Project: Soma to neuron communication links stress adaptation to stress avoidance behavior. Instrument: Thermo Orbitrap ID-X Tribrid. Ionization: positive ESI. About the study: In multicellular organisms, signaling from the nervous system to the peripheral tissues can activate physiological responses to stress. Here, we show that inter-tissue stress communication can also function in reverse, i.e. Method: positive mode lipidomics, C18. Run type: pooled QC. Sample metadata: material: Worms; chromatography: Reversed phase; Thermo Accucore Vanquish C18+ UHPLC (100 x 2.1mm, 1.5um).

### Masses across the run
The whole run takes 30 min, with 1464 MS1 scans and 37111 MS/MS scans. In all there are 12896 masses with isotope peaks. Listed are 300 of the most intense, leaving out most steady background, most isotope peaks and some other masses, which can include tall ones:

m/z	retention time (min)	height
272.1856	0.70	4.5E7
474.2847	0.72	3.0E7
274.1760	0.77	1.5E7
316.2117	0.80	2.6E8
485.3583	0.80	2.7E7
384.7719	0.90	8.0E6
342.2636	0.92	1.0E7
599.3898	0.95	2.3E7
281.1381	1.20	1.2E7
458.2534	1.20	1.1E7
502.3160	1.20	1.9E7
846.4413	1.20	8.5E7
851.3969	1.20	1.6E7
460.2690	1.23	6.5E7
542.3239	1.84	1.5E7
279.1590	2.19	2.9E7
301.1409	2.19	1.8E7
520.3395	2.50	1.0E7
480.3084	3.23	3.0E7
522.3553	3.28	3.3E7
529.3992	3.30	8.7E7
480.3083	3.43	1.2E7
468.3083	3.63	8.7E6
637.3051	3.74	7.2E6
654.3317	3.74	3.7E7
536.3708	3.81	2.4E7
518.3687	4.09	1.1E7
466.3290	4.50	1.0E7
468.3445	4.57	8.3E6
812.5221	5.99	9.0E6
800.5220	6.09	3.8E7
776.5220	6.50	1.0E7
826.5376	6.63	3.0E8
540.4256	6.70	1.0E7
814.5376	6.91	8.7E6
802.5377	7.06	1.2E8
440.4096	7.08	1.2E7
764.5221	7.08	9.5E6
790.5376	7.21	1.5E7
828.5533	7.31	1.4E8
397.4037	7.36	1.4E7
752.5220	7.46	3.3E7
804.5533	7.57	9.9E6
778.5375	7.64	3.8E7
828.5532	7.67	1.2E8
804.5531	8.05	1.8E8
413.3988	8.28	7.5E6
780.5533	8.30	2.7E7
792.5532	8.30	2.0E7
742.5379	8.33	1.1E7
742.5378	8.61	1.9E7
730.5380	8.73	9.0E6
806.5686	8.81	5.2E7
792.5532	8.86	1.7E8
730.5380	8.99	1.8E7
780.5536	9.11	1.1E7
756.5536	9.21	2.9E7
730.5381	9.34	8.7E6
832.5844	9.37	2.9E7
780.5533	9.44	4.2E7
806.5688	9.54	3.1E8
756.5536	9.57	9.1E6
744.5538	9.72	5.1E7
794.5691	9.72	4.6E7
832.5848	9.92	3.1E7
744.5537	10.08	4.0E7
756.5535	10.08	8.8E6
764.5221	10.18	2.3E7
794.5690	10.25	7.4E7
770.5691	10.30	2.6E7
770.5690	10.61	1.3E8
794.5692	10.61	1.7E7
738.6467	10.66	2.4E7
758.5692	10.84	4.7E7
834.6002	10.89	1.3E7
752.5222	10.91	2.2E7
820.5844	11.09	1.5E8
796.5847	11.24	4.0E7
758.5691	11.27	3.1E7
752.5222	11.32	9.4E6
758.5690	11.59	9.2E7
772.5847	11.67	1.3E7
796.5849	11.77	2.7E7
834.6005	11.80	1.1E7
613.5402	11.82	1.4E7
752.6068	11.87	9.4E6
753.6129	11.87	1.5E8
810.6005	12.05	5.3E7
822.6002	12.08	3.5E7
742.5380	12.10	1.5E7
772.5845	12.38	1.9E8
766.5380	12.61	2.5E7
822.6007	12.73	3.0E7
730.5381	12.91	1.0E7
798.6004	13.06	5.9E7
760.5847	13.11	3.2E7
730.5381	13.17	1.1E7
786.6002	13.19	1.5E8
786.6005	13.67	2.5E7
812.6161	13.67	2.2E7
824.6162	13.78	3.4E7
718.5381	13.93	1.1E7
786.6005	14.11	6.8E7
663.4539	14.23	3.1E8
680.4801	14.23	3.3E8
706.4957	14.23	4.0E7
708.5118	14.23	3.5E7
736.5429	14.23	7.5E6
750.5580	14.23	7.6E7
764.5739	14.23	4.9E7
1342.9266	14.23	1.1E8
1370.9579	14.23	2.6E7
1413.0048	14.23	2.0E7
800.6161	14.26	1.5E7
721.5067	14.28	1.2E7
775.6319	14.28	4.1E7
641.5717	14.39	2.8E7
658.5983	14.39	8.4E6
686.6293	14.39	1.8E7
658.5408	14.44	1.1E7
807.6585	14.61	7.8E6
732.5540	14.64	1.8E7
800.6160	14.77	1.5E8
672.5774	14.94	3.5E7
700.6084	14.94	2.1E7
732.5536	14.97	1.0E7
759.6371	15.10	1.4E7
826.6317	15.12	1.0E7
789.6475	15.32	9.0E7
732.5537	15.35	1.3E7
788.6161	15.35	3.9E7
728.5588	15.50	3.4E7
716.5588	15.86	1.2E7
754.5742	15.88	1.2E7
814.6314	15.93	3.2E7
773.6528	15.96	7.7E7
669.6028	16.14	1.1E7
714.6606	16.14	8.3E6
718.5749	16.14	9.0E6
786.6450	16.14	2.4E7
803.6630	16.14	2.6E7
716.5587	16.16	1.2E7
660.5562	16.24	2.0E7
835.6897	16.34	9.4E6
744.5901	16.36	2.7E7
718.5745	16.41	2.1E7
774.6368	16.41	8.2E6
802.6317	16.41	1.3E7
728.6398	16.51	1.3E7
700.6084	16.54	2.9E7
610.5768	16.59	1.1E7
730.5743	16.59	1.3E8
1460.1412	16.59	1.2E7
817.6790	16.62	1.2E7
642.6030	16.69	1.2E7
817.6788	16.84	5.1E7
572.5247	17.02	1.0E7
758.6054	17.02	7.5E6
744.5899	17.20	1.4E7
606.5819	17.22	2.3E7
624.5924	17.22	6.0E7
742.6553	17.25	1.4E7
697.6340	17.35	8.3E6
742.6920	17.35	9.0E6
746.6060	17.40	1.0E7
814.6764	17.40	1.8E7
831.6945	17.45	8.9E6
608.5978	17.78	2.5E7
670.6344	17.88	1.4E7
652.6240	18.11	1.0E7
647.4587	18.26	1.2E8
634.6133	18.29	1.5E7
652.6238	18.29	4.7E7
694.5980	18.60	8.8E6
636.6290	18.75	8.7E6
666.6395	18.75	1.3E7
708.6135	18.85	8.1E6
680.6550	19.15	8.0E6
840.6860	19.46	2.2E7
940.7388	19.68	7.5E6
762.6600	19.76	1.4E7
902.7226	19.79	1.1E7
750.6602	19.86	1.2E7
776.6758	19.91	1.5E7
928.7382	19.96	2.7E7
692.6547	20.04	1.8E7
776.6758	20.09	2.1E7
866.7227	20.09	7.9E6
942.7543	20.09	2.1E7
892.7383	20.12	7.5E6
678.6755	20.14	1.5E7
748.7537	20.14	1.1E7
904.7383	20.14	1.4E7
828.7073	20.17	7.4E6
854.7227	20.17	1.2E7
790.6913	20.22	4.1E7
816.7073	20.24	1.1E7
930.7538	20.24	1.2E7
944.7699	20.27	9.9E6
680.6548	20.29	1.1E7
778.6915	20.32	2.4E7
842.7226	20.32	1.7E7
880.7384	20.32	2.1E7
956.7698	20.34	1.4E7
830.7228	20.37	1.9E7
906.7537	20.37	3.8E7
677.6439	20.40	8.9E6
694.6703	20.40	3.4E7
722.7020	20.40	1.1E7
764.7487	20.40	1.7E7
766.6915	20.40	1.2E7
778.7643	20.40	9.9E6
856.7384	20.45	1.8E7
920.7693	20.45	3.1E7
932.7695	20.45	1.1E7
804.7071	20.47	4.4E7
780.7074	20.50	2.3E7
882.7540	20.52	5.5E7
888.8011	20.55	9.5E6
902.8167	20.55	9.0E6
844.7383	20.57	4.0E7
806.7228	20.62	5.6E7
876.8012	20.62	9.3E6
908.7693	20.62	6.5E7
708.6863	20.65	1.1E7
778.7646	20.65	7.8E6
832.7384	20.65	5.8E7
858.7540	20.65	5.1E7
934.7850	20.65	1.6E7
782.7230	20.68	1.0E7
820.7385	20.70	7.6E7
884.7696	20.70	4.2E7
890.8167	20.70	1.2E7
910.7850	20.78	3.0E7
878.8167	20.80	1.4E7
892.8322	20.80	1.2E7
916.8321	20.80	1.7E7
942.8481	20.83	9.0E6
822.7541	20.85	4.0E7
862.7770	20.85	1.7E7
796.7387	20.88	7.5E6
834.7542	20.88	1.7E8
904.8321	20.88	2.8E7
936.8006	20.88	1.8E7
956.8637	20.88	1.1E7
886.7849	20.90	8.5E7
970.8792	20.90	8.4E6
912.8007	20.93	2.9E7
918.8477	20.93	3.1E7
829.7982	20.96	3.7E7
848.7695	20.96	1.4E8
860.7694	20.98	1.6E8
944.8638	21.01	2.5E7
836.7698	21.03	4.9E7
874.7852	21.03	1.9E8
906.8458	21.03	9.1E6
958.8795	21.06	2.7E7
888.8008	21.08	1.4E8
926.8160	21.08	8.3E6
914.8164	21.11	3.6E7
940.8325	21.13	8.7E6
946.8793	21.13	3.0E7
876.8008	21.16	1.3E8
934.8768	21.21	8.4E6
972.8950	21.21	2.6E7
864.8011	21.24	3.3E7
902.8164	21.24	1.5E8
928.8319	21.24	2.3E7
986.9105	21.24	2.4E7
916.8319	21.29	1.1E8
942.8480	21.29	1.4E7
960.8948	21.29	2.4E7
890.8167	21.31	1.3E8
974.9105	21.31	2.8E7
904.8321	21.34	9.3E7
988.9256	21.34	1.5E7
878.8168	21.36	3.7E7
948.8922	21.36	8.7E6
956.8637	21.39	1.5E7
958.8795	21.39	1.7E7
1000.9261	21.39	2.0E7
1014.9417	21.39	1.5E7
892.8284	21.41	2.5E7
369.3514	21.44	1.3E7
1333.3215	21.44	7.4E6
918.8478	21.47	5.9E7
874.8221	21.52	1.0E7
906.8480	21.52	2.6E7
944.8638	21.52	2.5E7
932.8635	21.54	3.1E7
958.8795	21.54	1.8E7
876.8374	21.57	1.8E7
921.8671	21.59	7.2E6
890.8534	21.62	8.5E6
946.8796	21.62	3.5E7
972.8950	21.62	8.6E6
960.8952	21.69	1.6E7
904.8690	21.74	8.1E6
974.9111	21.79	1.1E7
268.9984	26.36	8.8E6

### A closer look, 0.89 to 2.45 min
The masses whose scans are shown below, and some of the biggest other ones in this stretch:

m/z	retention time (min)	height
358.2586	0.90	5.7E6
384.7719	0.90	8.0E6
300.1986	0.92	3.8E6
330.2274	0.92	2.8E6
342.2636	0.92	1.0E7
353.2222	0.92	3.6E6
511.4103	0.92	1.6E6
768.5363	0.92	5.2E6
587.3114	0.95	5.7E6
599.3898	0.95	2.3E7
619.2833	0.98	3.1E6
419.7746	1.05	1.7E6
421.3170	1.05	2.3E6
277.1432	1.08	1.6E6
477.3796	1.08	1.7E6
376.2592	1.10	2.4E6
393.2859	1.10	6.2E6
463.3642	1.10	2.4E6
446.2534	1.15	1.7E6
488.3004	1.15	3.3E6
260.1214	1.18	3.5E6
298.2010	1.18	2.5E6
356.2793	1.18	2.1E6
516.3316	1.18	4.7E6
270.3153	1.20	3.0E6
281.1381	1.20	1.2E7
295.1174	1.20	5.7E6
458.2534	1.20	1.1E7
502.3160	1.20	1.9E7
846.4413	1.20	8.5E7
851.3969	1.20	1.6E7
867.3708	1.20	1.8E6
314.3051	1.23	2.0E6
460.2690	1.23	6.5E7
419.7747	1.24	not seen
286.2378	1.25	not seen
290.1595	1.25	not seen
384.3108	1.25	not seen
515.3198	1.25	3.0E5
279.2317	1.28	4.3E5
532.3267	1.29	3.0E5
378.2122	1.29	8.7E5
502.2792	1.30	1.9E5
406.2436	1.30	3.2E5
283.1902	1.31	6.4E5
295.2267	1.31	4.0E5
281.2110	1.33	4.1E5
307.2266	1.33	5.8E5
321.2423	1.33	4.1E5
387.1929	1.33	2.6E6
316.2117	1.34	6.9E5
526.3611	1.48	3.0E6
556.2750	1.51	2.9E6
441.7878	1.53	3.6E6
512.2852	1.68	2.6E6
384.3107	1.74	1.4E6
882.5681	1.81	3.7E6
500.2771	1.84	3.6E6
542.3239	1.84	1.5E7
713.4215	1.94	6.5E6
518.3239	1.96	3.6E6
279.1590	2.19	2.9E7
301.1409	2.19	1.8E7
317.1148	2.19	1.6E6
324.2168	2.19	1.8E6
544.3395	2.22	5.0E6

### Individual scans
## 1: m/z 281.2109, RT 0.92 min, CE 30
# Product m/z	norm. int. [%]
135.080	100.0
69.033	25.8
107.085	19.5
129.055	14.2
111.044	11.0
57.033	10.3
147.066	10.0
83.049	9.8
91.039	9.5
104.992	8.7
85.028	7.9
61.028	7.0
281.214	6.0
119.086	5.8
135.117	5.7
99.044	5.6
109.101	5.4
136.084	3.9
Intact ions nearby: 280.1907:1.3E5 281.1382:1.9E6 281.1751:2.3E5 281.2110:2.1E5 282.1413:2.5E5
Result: Assigned ions: 135.080 C9H11O+, 129.055 C6H9O3+, 111.044 C6H7O2+, 107.085 C8H11+, 69.033 C4H5O+, 57.033 C3H5O+. Ion formula probably C17H29O3+. (p = 0.74) The spectrum may be mixed.
Ranked candidates for C17H28O3 [M+H]+: Dihydropanaxacol, CCCCCCCC(O)C(O)CC#CC#CC(O)CC: 12%; something else: 88%

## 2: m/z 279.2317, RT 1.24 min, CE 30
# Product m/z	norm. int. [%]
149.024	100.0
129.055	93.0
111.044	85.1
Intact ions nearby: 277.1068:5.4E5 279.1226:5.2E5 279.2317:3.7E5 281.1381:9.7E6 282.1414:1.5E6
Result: The ion is C18H31O2+. A better scan would help confirm this. The spectrum may be mixed.

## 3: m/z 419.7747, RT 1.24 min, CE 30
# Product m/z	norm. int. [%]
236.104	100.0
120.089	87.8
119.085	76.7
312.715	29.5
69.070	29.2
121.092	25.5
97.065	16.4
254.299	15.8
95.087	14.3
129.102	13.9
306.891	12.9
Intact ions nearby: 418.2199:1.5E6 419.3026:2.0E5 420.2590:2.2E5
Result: By mass alone: 129.102 C6H13N2O+, 119.085 C9H11+, 97.065 C6H9O+, 69.070 C5H9+.

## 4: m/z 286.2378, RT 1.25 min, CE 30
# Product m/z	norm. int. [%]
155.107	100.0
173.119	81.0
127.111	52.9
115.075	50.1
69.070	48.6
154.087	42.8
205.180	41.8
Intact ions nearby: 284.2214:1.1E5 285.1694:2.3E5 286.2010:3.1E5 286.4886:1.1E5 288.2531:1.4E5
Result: Assigned product ions: 205.180 C11H25O3+, 155.107 C9H15O2+, 154.087 C8H12NO2+, 127.111 C8H15O+, 115.075 C6H11O2+, 69.070 C5H9+. Ion formula probably C16H32NO3+. (p = 0.57)

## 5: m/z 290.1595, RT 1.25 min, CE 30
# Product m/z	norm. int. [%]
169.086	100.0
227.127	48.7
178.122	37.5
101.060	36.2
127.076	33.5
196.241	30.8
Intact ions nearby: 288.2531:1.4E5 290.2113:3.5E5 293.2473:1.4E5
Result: Fragments: 227.127 C12H19O4+, 178.122 C11H16NO+, 169.086 C9H13O3+. The ion is C13H24NO6+. (p = 0.95)

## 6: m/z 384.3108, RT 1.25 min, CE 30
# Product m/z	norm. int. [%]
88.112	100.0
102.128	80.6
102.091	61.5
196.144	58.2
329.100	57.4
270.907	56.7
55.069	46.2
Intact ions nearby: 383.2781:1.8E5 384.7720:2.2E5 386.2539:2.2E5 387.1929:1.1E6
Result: Peaks explained: 102.128 C6H16N+, 102.091 C5H12NO+, 88.112 C5H14N+. Ion formula probably C22H42NO4+. (p = 0.60)

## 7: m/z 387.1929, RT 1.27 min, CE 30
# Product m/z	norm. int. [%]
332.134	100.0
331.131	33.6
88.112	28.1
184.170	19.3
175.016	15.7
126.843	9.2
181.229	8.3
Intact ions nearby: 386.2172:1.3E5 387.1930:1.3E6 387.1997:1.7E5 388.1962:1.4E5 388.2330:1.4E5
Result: Ion formula probably C21H27N2O5+. A better scan would help confirm this.

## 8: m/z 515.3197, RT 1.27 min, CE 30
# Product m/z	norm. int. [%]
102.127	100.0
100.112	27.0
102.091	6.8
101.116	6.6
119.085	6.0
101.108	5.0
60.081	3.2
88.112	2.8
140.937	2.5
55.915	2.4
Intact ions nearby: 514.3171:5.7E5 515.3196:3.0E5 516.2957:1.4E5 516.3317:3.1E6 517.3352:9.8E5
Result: Ion formula probably C30H44NO6+. The selected precursor is its M+1 isotope peak. (p = 0.76)

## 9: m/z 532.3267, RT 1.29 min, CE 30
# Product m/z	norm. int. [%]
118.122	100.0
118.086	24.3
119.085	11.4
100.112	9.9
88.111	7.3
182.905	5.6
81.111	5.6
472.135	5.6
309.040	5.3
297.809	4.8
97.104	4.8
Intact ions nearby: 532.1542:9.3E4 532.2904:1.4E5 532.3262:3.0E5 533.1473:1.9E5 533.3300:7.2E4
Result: Ion formula probably C30H46NO7+. Another ion of the same compound would help confirm this. (p = 0.54)

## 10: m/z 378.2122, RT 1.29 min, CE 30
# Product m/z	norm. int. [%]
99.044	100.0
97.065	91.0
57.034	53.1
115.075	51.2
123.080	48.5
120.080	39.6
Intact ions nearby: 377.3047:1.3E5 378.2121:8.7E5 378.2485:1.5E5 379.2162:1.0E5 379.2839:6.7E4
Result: Assigned ions: 115.075 C6H11O2+, 99.044 C5H7O2+, 97.065 C6H9O+, 57.034 C3H5O+. The ion is C17H32NO8+. (p = 0.98)

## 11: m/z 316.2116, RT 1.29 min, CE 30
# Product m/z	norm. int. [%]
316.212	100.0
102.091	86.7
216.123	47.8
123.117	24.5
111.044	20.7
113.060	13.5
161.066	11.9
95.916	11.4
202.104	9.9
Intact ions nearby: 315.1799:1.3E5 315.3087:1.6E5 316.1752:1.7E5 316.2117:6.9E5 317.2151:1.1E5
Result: Peaks explained: 216.123 C10H18NO4+, 123.117 C9H15+, 111.044 C6H7O2+, 102.091 C5H12NO+. [M+H]+ of C16H29NO5; best candidate, uncertain: COC(=O)CCC(=O)OCCN1C(C)(C)CC(O)CC1(C)C. (p = 0.63).
Ranked candidates for C16H29NO5 [M+H]+: COC(=O)CCC(=O)OCCN1C(C)(C)CC(O)CC1(C)C: 63%; something else: 37%

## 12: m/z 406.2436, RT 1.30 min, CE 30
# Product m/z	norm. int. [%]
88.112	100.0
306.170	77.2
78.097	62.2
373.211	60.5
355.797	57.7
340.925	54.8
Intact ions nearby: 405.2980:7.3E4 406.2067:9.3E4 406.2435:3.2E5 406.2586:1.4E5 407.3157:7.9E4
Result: Ion formula probably C19H36NO8+. A better scan would help confirm this.

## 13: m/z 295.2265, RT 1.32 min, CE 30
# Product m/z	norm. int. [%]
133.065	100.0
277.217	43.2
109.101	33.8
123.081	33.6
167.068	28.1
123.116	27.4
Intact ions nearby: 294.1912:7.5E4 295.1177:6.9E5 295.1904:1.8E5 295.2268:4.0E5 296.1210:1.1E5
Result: Assigned product ions: 133.065 C9H9O+, 123.116 C9H15+, 123.081 C8H11O+, 109.101 C8H13+. The ion is C18H31O3+. (p = 0.98)

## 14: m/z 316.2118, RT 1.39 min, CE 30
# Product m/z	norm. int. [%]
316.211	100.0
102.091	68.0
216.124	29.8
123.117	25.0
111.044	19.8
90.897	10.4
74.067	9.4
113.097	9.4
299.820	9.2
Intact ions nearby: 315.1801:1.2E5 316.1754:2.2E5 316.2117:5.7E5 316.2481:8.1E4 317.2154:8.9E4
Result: Assigned ions: 123.117 C9H15+, 102.091 C5H12NO+. [M+H]+ of C16H29NO5; best candidate, uncertain: COC(=O)CCC(=O)OCCN1C(C)(C)CC(O)CC1(C)C. (p = 0.60).
Ranked candidates for C16H29NO5 [M+H]+: COC(=O)CCC(=O)OCCN1C(C)(C)CC(O)CC1(C)C: 60%; something else: 40%

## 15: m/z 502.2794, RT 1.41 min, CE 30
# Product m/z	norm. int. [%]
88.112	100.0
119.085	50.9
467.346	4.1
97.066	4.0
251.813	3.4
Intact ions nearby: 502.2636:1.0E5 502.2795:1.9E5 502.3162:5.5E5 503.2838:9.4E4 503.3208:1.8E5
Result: Ranked ion formulas (unconfirmed): C28H40NO7+, score 0.39. By mass alone: 119.085 C9H11+, 88.112 C5H14N+. The spectrum may be mixed.

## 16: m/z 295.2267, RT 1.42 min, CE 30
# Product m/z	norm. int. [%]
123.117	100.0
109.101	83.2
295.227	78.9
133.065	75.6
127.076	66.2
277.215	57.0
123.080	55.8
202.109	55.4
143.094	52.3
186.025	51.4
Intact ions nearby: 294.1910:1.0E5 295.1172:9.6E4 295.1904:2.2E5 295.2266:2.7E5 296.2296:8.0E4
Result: Fragment formulas: 277.215 C18H29O2+, 133.065 C9H9O+, 123.117 C9H15+, 109.101 C8H13+. The ion is C18H31O3+. (p = 0.98)

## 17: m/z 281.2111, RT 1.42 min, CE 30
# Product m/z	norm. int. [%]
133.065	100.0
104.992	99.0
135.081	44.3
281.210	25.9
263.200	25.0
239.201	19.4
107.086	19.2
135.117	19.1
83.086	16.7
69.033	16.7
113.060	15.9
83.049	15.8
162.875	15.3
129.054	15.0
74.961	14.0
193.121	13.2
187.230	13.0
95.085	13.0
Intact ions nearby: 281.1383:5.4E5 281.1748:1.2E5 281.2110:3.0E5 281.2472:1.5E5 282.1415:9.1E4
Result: Assigned product ions: 263.200 C17H27O2+, 239.201 C15H27O2+, 135.117 C10H15+, 135.081 C9H11O+, 133.065 C9H9O+, 107.086 C8H11+. Ion C17H29O3+, likely [M+H]+ of C17H28O3; structure open. (p = 0.77) The spectrum may be mixed.

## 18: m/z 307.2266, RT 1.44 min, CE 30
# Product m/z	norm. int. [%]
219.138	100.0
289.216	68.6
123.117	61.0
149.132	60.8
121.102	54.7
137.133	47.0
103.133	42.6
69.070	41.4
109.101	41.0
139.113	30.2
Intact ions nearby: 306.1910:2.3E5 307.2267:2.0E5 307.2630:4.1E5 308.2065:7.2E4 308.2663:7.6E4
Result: Fragment formulas: 289.216 C19H29O2+, 219.138 C14H19O2+, 149.132 C11H17+, 137.133 C10H17+, 123.117 C9H15+, 121.102 C9H13+. The ion is C19H31O3+. (p = 0.99)

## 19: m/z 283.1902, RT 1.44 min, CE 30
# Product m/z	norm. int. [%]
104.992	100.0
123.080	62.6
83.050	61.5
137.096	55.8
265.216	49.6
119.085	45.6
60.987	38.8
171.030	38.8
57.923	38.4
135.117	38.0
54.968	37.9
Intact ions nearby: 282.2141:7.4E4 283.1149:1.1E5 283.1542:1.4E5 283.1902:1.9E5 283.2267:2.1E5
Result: Ion formula probably C16H27O4+. A better scan would help confirm this. Much of the strong signal is not assigned to this ion. The spectrum may be mixed.

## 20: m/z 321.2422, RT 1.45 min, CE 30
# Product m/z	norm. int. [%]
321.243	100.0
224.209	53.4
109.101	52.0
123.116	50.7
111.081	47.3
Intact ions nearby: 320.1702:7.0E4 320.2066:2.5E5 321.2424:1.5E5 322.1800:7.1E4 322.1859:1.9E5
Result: Peaks explained: 123.116 C9H15+, 111.081 C7H11O+, 109.101 C8H13+. The ion is C20H33O3+. (p = 0.96) The spectrum may be mixed.
Ranked candidates for C20H32O3 [M+H]+: COC(CC1C(CCC(C)OCc2ccccc2)C1(C)C)OC: 4%; CCOC(=O)C(=CCCC1(C)CCCC(=O)C1)CCC=C(C)C: 4%; CC1CC2(CCCCC2)C(OC(=O)C2CC3CC2C(C)C3C)O1: 3%; something else: 89%

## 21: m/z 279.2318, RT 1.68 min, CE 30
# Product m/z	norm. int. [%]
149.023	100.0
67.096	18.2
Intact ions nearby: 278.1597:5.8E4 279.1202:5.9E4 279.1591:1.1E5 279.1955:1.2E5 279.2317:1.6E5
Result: Ion formula probably C18H31O2+. A better scan would help confirm this. Much of the strong signal is not assigned to this ion. The spectrum may be mixed.

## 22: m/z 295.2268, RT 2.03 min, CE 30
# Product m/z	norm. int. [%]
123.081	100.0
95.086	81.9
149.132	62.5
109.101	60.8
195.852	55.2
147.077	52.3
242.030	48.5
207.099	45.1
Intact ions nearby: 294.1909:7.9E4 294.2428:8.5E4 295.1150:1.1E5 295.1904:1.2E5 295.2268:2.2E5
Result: Assigned ions: 149.132 C11H17+, 123.081 C8H11O+, 109.101 C8H13+, 95.086 C7H11+. Ion formula probably C18H31O3+. (p = 0.65) The spectrum may be mixed.
Ranked candidates for C18H30O3 [M+H]+: colneleic acid, CCCCCC=CC=COC=CCCCCCCC(=O)O: 10%; CC1CC(CC(C)C2CCC3C(O)CCCC23C)OC1=O: 3%; something else: 87%

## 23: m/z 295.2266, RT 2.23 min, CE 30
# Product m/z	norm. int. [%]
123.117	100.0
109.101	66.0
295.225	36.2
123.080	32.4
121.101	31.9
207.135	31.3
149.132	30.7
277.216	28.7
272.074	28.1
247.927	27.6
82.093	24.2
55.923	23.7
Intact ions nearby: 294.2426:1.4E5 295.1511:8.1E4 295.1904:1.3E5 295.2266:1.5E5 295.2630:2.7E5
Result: Assigned ions: 277.216 C18H29O2+, 149.132 C11H17+, 123.117 C9H15+, 123.080 C8H11O+, 121.101 C9H13+, 109.101 C8H13+. The ion is C18H31O3+. (p = 0.90)

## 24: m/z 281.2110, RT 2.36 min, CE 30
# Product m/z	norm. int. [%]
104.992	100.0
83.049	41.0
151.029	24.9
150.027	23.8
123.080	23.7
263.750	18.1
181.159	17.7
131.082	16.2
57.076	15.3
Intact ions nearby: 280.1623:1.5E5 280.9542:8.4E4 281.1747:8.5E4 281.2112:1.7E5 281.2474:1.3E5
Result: By mass alone: 123.080 C8H11O+, 83.049 C5H7O+. The spectrum may be mixed.

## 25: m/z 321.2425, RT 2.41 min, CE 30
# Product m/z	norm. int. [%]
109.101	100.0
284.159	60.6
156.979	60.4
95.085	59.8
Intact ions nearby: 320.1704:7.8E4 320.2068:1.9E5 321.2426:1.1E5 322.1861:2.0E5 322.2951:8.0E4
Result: Fragment formulas: 109.101 C8H13+, 95.085 C7H11+. The ion is C20H33O3+. (p = 0.95)

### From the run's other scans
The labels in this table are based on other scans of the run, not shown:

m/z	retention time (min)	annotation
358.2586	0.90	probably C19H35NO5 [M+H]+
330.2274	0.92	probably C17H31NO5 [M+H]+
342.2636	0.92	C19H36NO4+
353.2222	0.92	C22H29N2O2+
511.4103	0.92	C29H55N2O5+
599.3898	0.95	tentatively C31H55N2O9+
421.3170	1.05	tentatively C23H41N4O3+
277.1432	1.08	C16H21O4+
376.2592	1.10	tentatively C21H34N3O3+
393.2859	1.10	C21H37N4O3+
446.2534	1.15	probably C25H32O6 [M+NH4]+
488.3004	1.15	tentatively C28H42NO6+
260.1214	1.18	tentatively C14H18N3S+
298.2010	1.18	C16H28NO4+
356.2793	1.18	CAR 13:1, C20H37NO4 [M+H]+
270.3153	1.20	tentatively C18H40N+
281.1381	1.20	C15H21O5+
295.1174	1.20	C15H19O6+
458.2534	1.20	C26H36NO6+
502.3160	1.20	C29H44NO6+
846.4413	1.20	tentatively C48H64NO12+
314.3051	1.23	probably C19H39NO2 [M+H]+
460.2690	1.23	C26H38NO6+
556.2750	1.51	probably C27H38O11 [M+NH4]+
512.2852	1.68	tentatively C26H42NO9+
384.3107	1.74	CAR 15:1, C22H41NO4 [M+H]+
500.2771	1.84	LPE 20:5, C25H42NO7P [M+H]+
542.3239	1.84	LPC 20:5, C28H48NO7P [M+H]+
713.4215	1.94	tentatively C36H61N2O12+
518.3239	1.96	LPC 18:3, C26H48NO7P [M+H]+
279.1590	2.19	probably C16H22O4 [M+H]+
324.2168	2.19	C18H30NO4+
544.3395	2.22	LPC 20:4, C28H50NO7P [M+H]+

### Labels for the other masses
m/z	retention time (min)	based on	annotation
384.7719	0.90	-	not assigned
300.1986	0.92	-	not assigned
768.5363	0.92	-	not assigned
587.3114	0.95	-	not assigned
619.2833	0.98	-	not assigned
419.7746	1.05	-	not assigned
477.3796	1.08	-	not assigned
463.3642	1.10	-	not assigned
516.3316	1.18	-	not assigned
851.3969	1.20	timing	probably [M+Na]+ of the molecule that gives 846.4413 (tentatively C48H60O12)
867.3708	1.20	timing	probably [M+K]+ of the molecule that gives 846.4413 (tentatively C48H60O12)
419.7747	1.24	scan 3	not assigned
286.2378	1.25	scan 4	tentatively C16H32NO3+ (not in the survey scan, so doubtful)
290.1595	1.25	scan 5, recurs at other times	C13H24NO6+ (not in the survey scan, so doubtful) (perhaps background, or a peak's tail)
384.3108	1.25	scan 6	tentatively C22H42NO4+ (not in the survey scan, so doubtful)
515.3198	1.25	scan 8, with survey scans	probably an isotope peak of 514.3158
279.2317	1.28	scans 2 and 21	probably C18H31O2+ (the spectrum may be mixed)
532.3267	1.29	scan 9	tentatively C30H46NO7+
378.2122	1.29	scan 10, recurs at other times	C17H32NO8+ (perhaps background, or a peak's tail)
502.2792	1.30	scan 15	not assigned
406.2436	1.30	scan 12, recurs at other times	tentatively C19H36NO8+ (perhaps background, or a peak's tail)
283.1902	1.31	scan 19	tentatively C16H27O4+ (the spectrum may be mixed)
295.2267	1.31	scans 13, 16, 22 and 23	C18H31O3+
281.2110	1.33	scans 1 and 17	probably C17H28O3 [M+H]+ (the spectrum may be mixed)
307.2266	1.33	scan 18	C19H31O3+
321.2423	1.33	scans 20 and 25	C20H33O3+ (the spectrum may be mixed)
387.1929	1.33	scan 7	tentatively C21H27N2O5+
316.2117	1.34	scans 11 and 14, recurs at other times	tentatively COC(=O)CCC(=O)OCCN1C(C)(C)CC(O)CC1(C)C, C16H29NO5 [M+H]+, usually a lab contaminant (perhaps background, or a peak's tail)
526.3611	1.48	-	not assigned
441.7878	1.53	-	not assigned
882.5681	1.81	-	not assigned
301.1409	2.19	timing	probably [M+Na]+ of the molecule that gives 279.1590 (C16H22O4)
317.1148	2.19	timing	probably [M+K]+ of the molecule that gives 279.1590 (C16H22O4)

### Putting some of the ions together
- At 1.20 min, 3 masses probably come from one molecule, C48H60O12: 846.4413 [M+NH4]+, 851.3969 [M+Na]+ and 867.3708 [M+K]+.
- At 2.19 min, 3 masses probably come from one molecule, C16H22O4: 279.1590 [M+H]+, 301.1409 [M+Na]+ and 317.1148 [M+K]+.